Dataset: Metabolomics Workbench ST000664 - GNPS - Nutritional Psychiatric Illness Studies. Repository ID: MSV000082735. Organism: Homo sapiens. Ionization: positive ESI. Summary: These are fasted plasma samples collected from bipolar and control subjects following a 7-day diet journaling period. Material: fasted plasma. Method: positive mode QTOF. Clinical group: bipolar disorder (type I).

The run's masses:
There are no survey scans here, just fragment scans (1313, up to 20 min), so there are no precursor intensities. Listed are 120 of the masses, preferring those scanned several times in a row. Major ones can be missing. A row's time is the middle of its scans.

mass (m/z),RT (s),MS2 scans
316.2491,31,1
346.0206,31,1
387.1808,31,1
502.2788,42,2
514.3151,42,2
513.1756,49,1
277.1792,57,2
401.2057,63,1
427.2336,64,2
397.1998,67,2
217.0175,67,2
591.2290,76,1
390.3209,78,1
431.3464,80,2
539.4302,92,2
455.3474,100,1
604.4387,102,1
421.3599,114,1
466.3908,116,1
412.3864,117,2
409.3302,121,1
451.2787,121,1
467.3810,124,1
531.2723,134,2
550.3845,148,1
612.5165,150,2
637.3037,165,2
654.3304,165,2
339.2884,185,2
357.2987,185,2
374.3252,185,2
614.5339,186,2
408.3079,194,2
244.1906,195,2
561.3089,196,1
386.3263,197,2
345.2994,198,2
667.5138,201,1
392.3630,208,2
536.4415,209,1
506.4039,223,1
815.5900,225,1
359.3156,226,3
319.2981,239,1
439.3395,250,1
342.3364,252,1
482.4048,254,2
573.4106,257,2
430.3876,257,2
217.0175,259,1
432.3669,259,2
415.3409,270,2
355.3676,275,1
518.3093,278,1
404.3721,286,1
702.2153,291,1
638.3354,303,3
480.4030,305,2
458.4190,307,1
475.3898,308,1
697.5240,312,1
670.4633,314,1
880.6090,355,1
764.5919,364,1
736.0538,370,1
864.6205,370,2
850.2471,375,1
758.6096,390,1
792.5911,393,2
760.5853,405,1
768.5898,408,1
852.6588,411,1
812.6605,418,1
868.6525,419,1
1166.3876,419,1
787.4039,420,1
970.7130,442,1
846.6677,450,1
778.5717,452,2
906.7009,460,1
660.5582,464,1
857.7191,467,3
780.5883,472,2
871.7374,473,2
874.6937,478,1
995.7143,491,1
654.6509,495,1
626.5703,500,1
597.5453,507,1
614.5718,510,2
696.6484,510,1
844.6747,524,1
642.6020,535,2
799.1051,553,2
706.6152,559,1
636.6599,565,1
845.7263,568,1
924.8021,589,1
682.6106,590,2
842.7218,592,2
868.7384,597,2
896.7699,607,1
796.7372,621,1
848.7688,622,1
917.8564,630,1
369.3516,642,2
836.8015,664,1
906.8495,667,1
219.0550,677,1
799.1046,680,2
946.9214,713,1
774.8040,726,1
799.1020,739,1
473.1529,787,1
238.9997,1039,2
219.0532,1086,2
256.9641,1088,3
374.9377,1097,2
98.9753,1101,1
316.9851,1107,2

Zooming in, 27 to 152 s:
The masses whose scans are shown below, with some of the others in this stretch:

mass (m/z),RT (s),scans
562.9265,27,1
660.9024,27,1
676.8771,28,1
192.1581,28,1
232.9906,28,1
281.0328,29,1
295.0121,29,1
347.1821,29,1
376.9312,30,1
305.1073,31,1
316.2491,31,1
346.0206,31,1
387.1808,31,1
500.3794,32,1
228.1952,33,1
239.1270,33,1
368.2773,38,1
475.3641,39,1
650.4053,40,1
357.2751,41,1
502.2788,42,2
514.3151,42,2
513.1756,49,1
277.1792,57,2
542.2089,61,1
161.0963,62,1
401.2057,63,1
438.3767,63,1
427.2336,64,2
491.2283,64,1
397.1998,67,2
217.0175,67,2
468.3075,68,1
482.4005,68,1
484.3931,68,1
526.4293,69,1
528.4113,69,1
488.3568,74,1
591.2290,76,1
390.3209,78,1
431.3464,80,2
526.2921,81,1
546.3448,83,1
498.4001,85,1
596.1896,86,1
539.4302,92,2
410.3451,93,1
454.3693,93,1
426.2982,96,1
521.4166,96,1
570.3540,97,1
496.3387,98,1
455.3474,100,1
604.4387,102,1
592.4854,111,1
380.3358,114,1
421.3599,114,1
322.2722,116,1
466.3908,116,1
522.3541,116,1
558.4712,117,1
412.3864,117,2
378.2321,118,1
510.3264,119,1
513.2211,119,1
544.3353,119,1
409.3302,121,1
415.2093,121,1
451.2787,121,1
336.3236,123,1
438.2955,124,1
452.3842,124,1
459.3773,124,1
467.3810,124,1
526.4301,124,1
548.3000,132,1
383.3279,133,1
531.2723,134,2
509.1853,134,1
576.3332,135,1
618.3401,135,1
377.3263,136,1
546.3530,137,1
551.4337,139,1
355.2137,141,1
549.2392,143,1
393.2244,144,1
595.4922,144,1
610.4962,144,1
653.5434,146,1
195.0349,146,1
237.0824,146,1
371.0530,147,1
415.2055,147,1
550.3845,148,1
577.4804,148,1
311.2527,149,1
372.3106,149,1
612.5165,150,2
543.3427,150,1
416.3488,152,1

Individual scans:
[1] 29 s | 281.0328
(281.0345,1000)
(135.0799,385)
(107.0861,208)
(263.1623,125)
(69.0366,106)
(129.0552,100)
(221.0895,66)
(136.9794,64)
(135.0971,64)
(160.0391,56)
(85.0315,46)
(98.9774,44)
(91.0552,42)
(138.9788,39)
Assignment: Small ions: 91.0552 C7H7+. No confident formula. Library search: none.

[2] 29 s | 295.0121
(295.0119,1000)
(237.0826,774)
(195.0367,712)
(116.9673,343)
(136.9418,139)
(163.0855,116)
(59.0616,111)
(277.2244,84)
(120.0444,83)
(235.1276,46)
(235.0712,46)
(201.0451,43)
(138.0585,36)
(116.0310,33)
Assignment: Reads as inorganic or metal-containing ion. This scan alone may not settle the call.

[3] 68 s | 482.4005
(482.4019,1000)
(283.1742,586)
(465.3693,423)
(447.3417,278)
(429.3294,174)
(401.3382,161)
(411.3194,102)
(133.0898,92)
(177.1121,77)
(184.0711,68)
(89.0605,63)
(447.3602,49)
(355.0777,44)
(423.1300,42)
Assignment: Composition C25H56NO7+; not identified further. This scan alone may not settle the call.

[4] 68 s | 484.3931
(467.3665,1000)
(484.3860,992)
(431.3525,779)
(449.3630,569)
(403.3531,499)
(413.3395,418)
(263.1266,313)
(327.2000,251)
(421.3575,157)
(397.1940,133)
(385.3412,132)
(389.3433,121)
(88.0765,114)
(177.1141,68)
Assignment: Neutral losses: NH3 to 467.3665. Small ions: 88.0765 C4H10NO+. No confident formula. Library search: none.

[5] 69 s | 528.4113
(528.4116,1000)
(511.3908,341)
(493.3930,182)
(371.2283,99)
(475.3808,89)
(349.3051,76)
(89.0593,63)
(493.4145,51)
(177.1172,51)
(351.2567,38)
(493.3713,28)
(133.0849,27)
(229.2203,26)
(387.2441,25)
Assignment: Tentative composition C26H58NO9+. This scan alone may not settle the call.

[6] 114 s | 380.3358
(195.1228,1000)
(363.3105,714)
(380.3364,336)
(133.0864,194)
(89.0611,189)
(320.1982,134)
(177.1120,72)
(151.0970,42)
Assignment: [M+NH4]+ of C20H42O5; probably 3,6,9,12-Tetraoxatetracosan-1-ol, CCCCCCCCCCCCOCCOCCOCCOCCO or a near isomer. Class: Organooxygen compounds.
Fragment ions: 151.0970 = C6H15O4+; 195.1228 = C8H19O5+; 363.3105 = C20H43O5+ (loss of NH3); 380.3364 = C20H46NO5+ (precursor)

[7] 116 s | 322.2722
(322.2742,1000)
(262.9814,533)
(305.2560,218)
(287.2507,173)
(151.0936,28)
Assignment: Tentative composition C20H36NO2+.

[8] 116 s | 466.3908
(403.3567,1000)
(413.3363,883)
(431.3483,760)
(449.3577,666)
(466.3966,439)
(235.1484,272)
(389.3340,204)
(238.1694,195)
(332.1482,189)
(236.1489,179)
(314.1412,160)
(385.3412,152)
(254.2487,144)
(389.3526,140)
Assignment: Composition C28H52NO4+; not identified further. This scan alone may not settle the call.

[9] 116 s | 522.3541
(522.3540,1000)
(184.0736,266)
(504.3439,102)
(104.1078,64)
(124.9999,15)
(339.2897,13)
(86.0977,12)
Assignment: [M+H]+ of LPC 18:1, C26H52NO7P (rule-based lipid annotation).
Fragment ions: 86.0977 = C5H12N+; 104.1078 = C5H14NO+; 124.9999 = C2H6O4P+; 184.0736 = C5H15NO4P+; 339.2897 = C21H39O3+; 504.3439 = C26H51NO6P+ (loss of H2O); 522.3540 = C26H53NO7P+ (precursor)

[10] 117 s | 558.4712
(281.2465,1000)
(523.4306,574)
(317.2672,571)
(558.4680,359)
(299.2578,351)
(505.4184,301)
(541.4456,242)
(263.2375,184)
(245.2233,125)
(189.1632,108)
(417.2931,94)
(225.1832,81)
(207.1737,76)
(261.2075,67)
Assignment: Tentative composition C32H64NO6+.
Fragment ions: 189.1632 = C14H21+; 207.1737 = C14H23O+; 261.2075 = C14H29O4+; 263.2375 = C18H31O+; 281.2465 = C18H33O2+; 299.2578 = C18H35O3+; 317.2672 = C18H37O4+; 541.4456 = C32H61O6+ (loss of NH3); 558.4680 = C32H64NO6+ (precursor)

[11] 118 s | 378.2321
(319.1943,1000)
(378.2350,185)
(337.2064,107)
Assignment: Formula candidates: C18H36NO5S+, score 0.09. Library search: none.

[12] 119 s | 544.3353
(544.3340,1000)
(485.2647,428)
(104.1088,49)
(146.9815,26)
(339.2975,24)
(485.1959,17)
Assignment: Elutes with scan 9, and together they fit one molecule, C26H52NO7P, as [M+H]+ there and [M+Na]+ here. From this scan alone: Neutral losses: C3H9N to 485.2647. Formula candidates: C28H47N3NaO6+, score 0.09. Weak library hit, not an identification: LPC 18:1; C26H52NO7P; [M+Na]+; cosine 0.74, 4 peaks.

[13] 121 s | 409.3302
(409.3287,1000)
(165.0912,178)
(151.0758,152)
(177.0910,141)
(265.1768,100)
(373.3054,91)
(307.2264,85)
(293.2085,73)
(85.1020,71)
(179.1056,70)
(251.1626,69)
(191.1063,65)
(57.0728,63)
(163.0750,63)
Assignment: Tentative composition C25H45O4+. This scan alone may not settle the call.
Fragment ions: 85.1020 = C6H13+; 151.0758 = C9H11O2+; 163.0750 = C10H11O2+; 165.0912 = C10H13O2+; 177.0910 = C11H13O2+; 179.1056 = C11H15O2+; 191.1063 = C12H15O2+; 251.1626 = C15H23O3+; 307.2264 = C19H31O3+; 409.3287 = C25H45O4+ (precursor)

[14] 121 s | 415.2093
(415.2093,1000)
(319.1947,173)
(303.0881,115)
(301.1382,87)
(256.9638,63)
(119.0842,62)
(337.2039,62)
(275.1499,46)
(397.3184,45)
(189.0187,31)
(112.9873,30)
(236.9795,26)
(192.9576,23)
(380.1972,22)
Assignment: Tentative composition C22H32NaO6+.

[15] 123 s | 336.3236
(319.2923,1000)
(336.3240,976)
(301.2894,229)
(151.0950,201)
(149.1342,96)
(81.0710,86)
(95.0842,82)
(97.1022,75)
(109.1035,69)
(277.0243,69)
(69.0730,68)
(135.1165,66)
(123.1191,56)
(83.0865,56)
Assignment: Composition C22H42NO+; not identified further. This scan alone may not settle the call.

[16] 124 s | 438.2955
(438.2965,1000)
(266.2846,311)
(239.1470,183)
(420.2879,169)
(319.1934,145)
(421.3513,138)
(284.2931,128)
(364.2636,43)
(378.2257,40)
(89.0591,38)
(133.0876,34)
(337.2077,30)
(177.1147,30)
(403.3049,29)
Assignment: Probably LPE O-16:1, C21H44NO6P, as [M+H]+. This scan alone may not settle the call.
Fragment ions: 266.2846 = C18H36N+; 284.2931 = C18H38NO+; 364.2636 = C18H39NO4P+ (loss of C3H6O2); 420.2879 = C21H43NO5P+ (loss of H2O); 438.2965 = C21H45NO6P+ (precursor)

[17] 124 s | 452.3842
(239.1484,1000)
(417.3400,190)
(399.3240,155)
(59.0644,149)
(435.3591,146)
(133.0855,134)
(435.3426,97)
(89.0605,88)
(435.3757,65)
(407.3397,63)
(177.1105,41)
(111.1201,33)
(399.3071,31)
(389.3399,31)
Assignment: Neutral losses: NH3 to 435.3591. Small ions: 89.0605 C4H9O2+. No confident formula. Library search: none.

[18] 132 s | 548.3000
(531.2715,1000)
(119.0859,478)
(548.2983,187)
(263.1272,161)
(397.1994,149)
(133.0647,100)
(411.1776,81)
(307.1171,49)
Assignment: Likely formula C33H38O6 ([M+NH4]+, ion C33H42NO6+).
Fragment ions: 119.0859 = C9H11+; 133.0647 = C9H9O+; 263.1272 = C15H19O4+; 307.1171 = C16H19O6+; 397.1994 = C24H29O5+; 411.1776 = C24H27O6+; 531.2715 = C33H39O6+ (loss of NH3); 548.2983 = C33H42NO6+ (precursor)

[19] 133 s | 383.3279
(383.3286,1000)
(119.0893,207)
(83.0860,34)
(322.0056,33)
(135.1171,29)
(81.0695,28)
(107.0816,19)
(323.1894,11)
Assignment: Small ions: 135.1171 C10H15+, 83.0860 C6H11+. No confident formula. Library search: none.

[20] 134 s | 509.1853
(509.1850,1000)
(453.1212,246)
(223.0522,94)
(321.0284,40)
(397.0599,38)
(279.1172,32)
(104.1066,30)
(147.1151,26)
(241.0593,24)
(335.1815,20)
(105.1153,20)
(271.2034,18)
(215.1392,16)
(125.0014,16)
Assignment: Neutral losses: C4H8 to 453.1212. Small ions: 104.1066 C5H14NO+. No confident formula. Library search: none.

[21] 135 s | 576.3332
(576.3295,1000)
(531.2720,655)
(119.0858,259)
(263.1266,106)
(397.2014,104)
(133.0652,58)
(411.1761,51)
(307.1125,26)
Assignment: Small ions: 119.0858 C9H11+. Formula candidates: C28H51NO9P+, score 0.09. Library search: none.

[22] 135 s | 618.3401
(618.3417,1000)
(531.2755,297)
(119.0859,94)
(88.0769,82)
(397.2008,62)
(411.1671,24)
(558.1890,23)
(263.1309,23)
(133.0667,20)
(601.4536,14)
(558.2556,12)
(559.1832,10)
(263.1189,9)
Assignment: Small ions: 119.0859 C9H11+, 88.0769 C4H10NO+. Formula candidates: C30H53NO10P+, score 0.15. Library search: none.

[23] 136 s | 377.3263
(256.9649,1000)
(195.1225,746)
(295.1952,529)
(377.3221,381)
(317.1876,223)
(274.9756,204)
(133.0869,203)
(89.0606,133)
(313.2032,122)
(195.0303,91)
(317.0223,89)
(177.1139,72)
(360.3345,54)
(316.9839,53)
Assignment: Tentative composition C21H45O5+.

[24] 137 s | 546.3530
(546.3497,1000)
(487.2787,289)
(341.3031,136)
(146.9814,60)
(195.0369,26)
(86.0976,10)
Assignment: Probably LPC 18:0, C26H54NO7P, as [M+Na]+.
Fragment ions: 146.9814 = C2H5NaO4P+; 341.3031 = C21H41O3+; 487.2787 = C23H45NaO7P+ (loss of C3H9N); 546.3497 = C26H54NNaO7P+ (precursor)

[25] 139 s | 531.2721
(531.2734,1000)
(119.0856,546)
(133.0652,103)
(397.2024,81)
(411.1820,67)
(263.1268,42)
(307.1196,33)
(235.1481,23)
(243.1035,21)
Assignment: Appears at about the same time as scan 18, and the two masses fit one molecule, C33H38O6, as [M+NH4]+ there and [M+H]+ here. So this ion is probably C33H39O6+.
Fragment ions: 119.0856 = C9H11+; 133.0652 = C9H9O+; 235.1481 = C18H19+; 263.1268 = C15H19O4+; 307.1196 = C16H19O6+; 397.2024 = C24H29O5+; 411.1820 = C24H27O6+; 531.2734 = C33H39O6+ (precursor)

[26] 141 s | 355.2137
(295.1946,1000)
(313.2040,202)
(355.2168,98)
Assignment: Neutral losses: C2H2O to 313.2040, C2H4O2 to 295.1946. No confident formula. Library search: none.

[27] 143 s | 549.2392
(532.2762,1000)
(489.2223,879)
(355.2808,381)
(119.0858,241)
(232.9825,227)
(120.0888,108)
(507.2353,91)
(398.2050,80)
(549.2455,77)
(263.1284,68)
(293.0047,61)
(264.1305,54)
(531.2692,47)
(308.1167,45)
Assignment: Neutral losses: C2H4O2 to 489.2223. Small ions: 119.0858 C9H11+. No confident formula. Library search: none.

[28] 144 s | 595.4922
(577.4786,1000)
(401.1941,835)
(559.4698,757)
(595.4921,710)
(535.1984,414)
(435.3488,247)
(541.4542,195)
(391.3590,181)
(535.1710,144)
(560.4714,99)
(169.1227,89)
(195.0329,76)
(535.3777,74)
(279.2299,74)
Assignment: Likely formula C36H66O6 ([M+H]+, ion C36H67O6+). This scan alone may not settle the call.
Fragment ions: 169.1227 = C10H17O2+; 391.3590 = C26H47O2+; 435.3488 = C27H47O4+; 559.4698 = C36H63O4+ (loss of 2 H2O); 577.4786 = C36H65O5+ (loss of H2O); 595.4921 = C36H67O6+ (precursor)
Chance of each structure for C36H66O6 [M+H]+: CCCCCCC(O)CC=CCCCCCCC(C(=O)O)C(=CCC(O)CCCCCC)CCCCCCCC(=O)O 4%; CCCCCCC(O)CC=CCCCCCCC(C(=O)O)C(=CCCCCCCCCO)CCCCCCCC(=O)O 3%; not listed 93%

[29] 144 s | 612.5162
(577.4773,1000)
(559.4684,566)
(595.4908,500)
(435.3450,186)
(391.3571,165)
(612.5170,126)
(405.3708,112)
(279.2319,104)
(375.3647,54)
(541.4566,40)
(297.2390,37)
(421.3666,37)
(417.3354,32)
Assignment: Likely formula C36H66O6 ([M+NH4]+, ion C36H70NO6+).
Fragment ions: 279.2319 = C18H31O2+; 375.3647 = C26H47O+; 391.3571 = C26H47O2+; 405.3708 = C27H49O2+; 559.4684 = C36H63O4+ (loss of 2 H2O + NH3); 595.4908 = C36H67O6+ (loss of NH3); 612.5170 = C36H70NO6+ (precursor)

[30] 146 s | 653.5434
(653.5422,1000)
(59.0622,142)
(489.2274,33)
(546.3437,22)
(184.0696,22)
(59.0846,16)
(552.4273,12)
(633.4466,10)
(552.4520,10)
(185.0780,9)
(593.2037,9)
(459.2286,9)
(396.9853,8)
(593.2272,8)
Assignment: Tentative composition C38H73N2O6+. This ion alone may not settle the call.

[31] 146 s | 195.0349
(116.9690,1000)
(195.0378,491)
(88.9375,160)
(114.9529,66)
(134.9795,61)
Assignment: Reads as inorganic or metal-containing ion.

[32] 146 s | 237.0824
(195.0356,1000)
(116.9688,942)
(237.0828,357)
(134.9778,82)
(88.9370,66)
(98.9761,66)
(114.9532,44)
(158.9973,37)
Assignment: Reads as inorganic or metal-containing ion.

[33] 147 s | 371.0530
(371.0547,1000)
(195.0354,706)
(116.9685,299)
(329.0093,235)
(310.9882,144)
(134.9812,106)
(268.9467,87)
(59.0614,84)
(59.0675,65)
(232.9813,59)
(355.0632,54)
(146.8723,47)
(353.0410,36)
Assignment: Tentative composition C22H11O6+. May be an in-source fragment.

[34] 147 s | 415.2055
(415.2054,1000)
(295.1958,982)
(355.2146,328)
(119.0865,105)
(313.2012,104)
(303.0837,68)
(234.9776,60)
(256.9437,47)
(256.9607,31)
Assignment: Small ions: 119.0865 C9H11+. Formula candidates: C23H31N2O3S+, score 0.19. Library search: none.

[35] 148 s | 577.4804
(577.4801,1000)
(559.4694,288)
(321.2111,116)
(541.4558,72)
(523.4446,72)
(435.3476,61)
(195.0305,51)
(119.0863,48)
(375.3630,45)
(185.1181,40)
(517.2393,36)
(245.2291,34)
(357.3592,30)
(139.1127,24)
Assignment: Comes out with scan 28, and the two masses fit one molecule, C36H66O6, as [M+H]+ there and [M+H-H2O]+ here. That would make the ion C36H65O5+.
Fragment ions: 119.0863 = C9H11+; 139.1127 = C9H15O+; 185.1181 = C10H17O3+; 375.3630 = C26H47O+; 435.3476 = C27H47O4+; 559.4694 = C36H63O4+ (loss of H2O); 577.4801 = C36H65O5+ (precursor)

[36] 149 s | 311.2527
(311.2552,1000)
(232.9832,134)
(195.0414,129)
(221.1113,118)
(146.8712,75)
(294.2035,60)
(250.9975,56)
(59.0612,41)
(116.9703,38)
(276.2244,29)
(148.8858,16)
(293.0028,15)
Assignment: Tentative composition C17H36NaO3+. This ion alone may not settle the call.

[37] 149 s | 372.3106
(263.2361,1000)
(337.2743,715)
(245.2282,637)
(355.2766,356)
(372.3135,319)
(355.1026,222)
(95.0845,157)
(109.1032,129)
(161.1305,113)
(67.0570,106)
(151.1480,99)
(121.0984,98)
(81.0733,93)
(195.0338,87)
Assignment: A weak lead: MG 18:2, C21H38O4, [M+NH4]+. This scan alone may not settle the call.
Fragment ions: 95.0845 = C7H11+; 151.1480 = C11H19+; 245.2282 = C18H29+; 263.2361 = C18H31O+; 337.2743 = C21H37O3+ (loss of H2O + NH3); 372.3135 = C21H42NO4+ (precursor)

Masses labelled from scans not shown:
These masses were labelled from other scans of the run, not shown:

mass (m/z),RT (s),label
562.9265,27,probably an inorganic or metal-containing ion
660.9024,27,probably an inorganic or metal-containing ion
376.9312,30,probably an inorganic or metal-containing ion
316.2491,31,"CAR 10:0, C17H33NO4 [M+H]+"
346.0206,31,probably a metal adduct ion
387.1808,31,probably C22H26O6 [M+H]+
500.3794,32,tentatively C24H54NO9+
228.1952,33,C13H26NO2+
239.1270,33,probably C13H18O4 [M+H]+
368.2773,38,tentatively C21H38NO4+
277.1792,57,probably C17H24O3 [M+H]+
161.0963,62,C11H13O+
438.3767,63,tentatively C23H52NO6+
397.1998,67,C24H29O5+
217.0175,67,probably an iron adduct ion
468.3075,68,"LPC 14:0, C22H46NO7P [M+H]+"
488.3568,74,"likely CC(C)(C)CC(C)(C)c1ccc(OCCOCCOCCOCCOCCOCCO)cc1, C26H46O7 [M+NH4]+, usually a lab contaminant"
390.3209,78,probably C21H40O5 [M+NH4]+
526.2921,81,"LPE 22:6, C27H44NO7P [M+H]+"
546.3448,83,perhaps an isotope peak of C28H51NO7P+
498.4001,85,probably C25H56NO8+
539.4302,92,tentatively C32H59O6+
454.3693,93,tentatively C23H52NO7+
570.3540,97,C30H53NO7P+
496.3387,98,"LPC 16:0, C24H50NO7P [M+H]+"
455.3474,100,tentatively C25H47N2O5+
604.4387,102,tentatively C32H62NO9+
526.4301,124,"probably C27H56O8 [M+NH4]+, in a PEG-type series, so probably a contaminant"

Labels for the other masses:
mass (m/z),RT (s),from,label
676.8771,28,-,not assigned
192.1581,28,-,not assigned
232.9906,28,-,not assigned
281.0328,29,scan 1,not assigned
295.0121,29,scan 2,probably an inorganic or metal-containing ion
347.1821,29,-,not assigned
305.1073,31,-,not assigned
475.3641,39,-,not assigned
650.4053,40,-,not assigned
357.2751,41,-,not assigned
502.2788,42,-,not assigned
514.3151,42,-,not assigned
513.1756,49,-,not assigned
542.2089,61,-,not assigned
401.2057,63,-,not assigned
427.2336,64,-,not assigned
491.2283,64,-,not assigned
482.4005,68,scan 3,probably C25H56NO7+
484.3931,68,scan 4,not assigned
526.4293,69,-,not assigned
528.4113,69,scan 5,tentatively C26H58NO9+
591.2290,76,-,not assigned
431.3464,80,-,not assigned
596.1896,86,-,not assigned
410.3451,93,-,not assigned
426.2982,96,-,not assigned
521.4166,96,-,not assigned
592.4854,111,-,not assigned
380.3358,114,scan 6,"likely 3,6,9,12-Tetraoxatetracosan-1-ol or an isomer, C20H42O5 [M+NH4]+, usually a lab contaminant"
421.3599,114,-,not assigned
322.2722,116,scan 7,tentatively C20H36NO2+
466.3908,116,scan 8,probably C28H52NO4+
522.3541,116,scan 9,"LPC 18:1, C26H52NO7P [M+H]+"
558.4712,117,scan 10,tentatively C32H64NO6+
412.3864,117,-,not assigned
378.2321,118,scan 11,not assigned
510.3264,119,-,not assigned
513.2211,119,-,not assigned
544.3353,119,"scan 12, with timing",probably [M+Na]+ of the molecule that gives 522.3541 (LPC 18:1)
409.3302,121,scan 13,tentatively C25H45O4+
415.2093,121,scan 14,tentatively C22H32NaO6+
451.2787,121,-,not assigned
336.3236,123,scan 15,probably C22H42NO+
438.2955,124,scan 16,"likely LPE O-16:1, C21H44NO6P [M+H]+"
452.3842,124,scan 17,not assigned
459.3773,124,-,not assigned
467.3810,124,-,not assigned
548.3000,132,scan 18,probably C33H38O6 [M+NH4]+
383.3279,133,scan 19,not assigned
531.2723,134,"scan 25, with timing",probably [M+H]+ of the molecule that gives 548.3000 (C33H38O6)
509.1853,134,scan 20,not assigned
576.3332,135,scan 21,not assigned
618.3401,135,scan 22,not assigned
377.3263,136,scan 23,tentatively C21H45O5+
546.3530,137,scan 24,"likely LPC 18:0, C26H54NO7P [M+Na]+"
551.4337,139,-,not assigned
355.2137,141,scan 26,not assigned
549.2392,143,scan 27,not assigned
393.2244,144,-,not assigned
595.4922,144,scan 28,probably C36H66O6 [M+H]+
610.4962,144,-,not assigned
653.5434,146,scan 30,tentatively C38H73N2O6+
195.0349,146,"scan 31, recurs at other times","probably an inorganic or metal-containing ion (perhaps background, or a peak's tail)"
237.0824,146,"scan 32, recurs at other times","probably an inorganic or metal-containing ion (perhaps background, or a peak's tail)"
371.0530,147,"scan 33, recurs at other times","tentatively C22H11O6+ (perhaps background, or a peak's tail)"
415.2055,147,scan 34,not assigned
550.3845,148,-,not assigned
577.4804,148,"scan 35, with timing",probably [M+H-H2O]+ of the molecule that gives 595.4922 (C36H66O6)
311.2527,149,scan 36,tentatively C17H36NaO3+
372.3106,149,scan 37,"tentatively MG 18:2, C21H38O4 [M+NH4]+"
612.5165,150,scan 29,probably C36H66O6 [M+NH4]+
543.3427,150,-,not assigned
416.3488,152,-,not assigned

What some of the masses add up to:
- At 116 s, 2 masses probably come from one molecule, LPC 18:1 (C26H52NO7P): 522.3541 [M+H]+ and 544.3353 [M+Na]+.
- At 132 s, 2 masses probably come from one molecule, C33H38O6: 548.3000 [M+NH4]+ and 531.2723 [M+H]+.
- At 144 s, 2 masses probably come from one molecule, C36H66O6: 595.4922 [M+H]+ and 577.4804 [M+H-H2O]+.